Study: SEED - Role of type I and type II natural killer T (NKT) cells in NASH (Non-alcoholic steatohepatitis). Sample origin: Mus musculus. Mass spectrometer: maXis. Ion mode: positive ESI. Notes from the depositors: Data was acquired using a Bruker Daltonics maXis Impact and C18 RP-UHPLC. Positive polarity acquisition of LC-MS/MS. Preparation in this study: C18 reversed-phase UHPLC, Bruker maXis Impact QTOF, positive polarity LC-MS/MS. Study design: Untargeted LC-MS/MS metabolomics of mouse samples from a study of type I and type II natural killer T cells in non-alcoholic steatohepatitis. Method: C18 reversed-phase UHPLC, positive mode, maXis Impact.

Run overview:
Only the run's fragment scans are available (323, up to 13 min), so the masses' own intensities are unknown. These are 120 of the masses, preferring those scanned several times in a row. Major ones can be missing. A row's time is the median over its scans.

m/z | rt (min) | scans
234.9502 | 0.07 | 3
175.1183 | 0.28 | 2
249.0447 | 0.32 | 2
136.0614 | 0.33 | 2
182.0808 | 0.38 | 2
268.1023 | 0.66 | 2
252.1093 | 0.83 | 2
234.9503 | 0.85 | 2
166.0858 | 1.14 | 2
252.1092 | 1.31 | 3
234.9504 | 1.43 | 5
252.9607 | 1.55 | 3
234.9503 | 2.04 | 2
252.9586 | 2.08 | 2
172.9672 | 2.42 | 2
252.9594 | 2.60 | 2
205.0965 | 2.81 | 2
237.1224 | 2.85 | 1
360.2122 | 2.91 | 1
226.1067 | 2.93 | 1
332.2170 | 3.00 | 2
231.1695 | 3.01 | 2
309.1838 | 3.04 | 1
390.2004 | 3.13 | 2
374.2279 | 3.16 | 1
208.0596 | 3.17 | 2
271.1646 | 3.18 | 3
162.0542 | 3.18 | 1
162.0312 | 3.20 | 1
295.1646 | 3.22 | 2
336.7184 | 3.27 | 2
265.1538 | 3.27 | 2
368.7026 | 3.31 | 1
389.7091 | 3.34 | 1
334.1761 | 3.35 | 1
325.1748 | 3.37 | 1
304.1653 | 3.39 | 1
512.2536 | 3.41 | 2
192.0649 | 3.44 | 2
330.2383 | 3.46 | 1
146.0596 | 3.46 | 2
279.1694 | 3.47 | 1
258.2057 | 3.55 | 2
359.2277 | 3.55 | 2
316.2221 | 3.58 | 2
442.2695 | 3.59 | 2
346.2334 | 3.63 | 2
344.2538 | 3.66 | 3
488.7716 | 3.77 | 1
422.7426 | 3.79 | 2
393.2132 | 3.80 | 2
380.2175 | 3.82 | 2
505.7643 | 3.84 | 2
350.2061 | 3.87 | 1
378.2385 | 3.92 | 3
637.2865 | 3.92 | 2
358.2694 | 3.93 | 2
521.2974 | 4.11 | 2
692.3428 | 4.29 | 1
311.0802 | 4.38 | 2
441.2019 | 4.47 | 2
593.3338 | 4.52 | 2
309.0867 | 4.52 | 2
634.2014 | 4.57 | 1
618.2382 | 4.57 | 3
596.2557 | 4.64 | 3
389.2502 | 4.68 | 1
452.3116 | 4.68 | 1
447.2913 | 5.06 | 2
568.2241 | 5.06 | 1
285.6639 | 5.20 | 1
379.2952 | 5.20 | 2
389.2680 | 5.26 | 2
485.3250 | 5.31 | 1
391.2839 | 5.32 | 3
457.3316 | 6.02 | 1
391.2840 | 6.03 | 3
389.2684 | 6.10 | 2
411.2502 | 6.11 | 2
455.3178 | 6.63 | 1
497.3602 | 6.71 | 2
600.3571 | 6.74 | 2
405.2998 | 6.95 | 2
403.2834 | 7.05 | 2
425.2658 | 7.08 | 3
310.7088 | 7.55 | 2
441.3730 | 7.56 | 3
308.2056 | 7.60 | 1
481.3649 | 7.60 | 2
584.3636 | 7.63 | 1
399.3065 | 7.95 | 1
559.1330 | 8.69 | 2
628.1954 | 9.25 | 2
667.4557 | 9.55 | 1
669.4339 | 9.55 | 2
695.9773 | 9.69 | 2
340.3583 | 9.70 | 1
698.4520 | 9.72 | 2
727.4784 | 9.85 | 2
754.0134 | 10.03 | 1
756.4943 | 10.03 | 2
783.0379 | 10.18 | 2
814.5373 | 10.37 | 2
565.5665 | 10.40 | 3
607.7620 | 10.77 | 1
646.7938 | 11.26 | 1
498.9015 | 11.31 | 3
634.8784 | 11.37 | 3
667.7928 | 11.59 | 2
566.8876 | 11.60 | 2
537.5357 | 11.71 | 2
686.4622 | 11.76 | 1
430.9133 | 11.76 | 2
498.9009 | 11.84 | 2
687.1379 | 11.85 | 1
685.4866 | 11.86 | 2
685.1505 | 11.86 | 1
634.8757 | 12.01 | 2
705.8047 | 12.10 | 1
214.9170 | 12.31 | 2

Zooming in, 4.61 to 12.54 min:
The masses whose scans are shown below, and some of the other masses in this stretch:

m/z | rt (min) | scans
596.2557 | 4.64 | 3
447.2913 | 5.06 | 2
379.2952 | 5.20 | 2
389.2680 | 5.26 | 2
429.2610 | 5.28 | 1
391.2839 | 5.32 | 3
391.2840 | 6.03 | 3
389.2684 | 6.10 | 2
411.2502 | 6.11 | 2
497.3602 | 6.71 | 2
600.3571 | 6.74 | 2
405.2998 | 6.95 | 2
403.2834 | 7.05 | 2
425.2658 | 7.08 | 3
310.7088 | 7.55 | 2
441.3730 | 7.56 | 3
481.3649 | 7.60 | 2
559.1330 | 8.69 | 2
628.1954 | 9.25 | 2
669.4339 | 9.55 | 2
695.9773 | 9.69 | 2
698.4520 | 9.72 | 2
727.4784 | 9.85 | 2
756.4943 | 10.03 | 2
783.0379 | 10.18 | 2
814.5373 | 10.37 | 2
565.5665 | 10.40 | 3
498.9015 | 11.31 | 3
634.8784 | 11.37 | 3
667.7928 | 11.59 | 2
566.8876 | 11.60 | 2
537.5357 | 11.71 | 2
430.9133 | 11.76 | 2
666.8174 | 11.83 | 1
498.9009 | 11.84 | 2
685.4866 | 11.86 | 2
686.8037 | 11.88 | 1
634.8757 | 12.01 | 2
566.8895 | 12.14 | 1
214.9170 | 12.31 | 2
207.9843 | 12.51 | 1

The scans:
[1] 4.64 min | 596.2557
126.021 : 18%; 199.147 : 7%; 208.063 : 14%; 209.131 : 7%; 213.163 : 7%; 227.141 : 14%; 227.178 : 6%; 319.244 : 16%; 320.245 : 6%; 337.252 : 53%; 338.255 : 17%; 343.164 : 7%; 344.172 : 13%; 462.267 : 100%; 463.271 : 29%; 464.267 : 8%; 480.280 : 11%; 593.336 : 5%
Tentatively 3-Sulfocholyltaurine, CC(CCC(=O)NCCS(=O)(=O)O)C1CCC2C3C(O)CC4CC(OS(=O)(=O)O)CCC4(C)C3CC(O)C12C or a related isomer (C26H45NO10S2, [M+H]+). Estimated probability 0.52. Class: Steroids and steroid derivatives.
Assigned peaks: 126.021 C2H8NO3S+ | 199.147 C15H19+ | 208.063 C7H14NO4S+ | 213.163 C16H21+ | 227.178 C17H23+ | 319.244 C21H35S+ | 337.252 C24H33O+ | 462.267 C22H40NO9+ (C4H6OS2 lost) | 464.267 C22H42NO7S+ (C4H4O3S lost)
Structure candidates for C26H45NO10S2 [M+H]+, most likely first: 3-Sulfocholyltaurine, CC(CCC(=O)NCCS(=O)(=O)O)C1CCC2C3C(O)CC4CC(OS(=O)(=O)O)CCC4(C)C3CC(O)C12C (0.40) | CC(CCC(=O)NCCS(=O)(=O)O)C1CCC2C3C(OS(=O)(=O)O)CC4CC(O)CCC4(C)C3CC(O)C12C (0.13) | CC(CCC(=O)NCCS(=O)(=O)O)C1CCC2C3C(OS(=O)(=O)O)C(O)C4CC(O)CCC4(C)C3CCC12C (0.06) | none of these (0.41)

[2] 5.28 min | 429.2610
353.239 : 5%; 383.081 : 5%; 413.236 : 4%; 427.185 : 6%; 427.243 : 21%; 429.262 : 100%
Ion formula C24H38NaO5+; adduct and structure open. This scan alone may not settle the call.

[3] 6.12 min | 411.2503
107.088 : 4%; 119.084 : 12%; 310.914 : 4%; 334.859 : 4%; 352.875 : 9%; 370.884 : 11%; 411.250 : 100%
Ion formula probably C24H36NaO4+. This scan alone may not settle the call.

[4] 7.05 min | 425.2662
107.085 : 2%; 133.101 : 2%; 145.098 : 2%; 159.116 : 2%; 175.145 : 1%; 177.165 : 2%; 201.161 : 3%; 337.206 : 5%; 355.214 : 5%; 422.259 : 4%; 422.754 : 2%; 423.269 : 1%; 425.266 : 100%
Ion formula probably C25H38NaO4+. This scan alone may not settle the call.

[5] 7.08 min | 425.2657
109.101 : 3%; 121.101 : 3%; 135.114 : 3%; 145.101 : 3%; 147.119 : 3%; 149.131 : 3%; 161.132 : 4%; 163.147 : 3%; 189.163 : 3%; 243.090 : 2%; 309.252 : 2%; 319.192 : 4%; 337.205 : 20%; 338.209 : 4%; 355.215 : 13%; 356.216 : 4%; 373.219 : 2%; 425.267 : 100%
Ion formula probably C25H38NaO4+. This scan alone may not settle the call.

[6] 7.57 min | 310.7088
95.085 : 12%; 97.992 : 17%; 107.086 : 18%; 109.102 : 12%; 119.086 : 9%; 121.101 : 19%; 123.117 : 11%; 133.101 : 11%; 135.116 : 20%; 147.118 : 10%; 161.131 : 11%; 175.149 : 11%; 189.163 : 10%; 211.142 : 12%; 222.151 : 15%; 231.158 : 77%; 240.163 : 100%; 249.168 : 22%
By mass alone: 109.102 C8H13+, 95.085 C7H11+.

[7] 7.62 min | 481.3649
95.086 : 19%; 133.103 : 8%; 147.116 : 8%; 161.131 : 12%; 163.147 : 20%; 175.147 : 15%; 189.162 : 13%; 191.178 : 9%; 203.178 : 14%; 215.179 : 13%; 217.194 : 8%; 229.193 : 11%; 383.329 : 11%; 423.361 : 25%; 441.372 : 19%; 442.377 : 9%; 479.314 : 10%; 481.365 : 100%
Ion formula probably C30H50NaO3+. Estimated probability 0.66.
Assigned peaks: 147.116 C11H15+ | 163.147 C12H19+ | 215.179 C16H23+ | 217.194 C16H25+ | 441.372 C30H49O2+ (HNaO lost) | 481.365 C30H50NaO3+ (precursor)

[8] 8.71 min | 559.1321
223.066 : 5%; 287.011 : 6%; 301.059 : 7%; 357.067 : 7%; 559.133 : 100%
Likely siloxane background ion. This scan alone may not settle the call. Estimated probability 0.93.

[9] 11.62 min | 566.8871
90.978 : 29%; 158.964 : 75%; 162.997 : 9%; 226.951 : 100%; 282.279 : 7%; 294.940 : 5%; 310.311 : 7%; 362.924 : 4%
Likely salt cluster ion. Estimated probability 0.80.

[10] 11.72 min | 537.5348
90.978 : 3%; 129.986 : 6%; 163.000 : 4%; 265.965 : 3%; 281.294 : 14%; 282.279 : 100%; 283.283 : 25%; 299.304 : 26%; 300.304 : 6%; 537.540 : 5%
Tentatively N-[2-(hexadecanoylamino)ethyl]hexadecanamide, CCCCCCCCCCCCCCCC(=O)NCCNC(=O)CCCCCCCCCCCCCCC or a related isomer (C34H68N2O2, [M+H]+). Estimated probability 0.68.
Assigned peaks: 281.294 C18H37N2+ | 282.279 C18H36NO+ | 537.540 C34H69N2O2+ (precursor)

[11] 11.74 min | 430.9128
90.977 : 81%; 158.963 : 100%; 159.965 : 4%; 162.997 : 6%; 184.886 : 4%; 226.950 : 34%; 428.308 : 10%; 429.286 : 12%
Likely salt cluster ion. Estimated probability 0.84.

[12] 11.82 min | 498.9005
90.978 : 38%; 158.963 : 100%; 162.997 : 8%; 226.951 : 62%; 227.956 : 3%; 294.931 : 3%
Likely salt cluster ion. Estimated probability 0.96.

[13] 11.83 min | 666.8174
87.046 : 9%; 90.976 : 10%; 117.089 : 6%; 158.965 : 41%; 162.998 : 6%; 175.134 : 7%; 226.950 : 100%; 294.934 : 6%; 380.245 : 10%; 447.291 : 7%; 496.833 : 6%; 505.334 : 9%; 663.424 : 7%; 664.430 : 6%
Likely inorganic or metal-containing ion. Estimated probability 0.80.

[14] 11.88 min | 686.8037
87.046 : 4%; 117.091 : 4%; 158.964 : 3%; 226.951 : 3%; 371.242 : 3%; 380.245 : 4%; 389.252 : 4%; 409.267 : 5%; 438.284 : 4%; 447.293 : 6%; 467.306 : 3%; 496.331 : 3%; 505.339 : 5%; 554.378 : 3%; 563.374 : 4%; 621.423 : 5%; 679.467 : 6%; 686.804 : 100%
Likely inorganic or metal-containing ion. This scan alone may not settle the call. Estimated probability 0.67.

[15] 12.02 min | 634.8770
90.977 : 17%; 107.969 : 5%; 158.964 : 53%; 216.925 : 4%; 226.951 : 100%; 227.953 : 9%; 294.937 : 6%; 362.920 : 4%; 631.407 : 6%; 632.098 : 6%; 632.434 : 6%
Likely salt cluster ion. Estimated probability 0.80.

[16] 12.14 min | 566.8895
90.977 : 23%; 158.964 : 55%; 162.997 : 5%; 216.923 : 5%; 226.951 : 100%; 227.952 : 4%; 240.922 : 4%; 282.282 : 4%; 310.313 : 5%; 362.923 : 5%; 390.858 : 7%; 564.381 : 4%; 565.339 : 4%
Likely salt cluster ion. Estimated probability 0.80.

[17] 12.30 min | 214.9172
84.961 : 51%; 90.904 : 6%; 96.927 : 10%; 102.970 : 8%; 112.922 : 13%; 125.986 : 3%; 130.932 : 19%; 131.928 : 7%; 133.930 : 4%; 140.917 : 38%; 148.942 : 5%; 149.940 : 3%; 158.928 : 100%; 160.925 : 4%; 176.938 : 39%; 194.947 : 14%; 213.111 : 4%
Likely inorganic or metal-containing ion. Estimated probability 0.80.

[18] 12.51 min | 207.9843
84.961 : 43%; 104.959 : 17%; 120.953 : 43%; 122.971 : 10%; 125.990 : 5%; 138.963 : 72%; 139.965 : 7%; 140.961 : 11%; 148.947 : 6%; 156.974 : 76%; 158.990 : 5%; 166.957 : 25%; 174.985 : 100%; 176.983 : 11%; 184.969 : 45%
Likely inorganic or metal-containing ion. Estimated probability 0.80.

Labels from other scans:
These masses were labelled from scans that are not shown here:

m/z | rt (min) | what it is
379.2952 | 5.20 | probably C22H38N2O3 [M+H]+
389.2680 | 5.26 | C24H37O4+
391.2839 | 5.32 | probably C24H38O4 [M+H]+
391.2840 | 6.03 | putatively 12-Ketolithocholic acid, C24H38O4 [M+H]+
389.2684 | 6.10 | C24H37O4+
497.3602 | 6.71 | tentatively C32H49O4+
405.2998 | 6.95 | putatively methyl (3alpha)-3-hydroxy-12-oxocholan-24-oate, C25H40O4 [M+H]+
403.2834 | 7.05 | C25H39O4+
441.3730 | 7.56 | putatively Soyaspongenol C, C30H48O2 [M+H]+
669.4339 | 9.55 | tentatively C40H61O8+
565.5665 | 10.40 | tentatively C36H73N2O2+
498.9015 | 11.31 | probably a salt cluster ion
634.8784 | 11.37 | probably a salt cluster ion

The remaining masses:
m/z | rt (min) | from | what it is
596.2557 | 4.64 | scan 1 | tentatively 3-Sulfocholyltaurine or an isomer, C26H45NO10S2 [M+H]+
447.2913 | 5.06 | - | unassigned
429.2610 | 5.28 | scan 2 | probably C24H38NaO5+
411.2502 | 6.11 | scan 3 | tentatively C24H36NaO4+
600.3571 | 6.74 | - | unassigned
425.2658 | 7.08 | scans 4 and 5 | tentatively C25H38NaO4+
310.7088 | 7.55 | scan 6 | unassigned
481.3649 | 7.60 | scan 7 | tentatively C30H50NaO3+
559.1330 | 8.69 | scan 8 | probably a siloxane background ion
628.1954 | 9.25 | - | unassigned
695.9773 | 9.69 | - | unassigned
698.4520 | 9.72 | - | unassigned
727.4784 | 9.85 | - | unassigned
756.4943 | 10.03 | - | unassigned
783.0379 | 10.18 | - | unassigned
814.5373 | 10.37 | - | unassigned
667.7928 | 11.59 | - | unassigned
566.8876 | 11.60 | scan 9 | probably a salt cluster ion
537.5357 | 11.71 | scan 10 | tentatively N-[2-(hexadecanoylamino)ethyl]hexadecanamide or an isomer, C34H68N2O2 [M+H]+, usually a lab contaminant
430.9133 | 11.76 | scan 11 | probably a salt cluster ion
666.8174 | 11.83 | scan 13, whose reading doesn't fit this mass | unassigned
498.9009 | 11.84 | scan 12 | probably a salt cluster ion
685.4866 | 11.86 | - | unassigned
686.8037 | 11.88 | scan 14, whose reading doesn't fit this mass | unassigned
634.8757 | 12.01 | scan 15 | probably a salt cluster ion
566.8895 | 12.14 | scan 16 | probably a salt cluster ion
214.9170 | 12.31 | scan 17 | probably an inorganic or metal-containing ion
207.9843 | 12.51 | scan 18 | probably an inorganic or metal-containing ion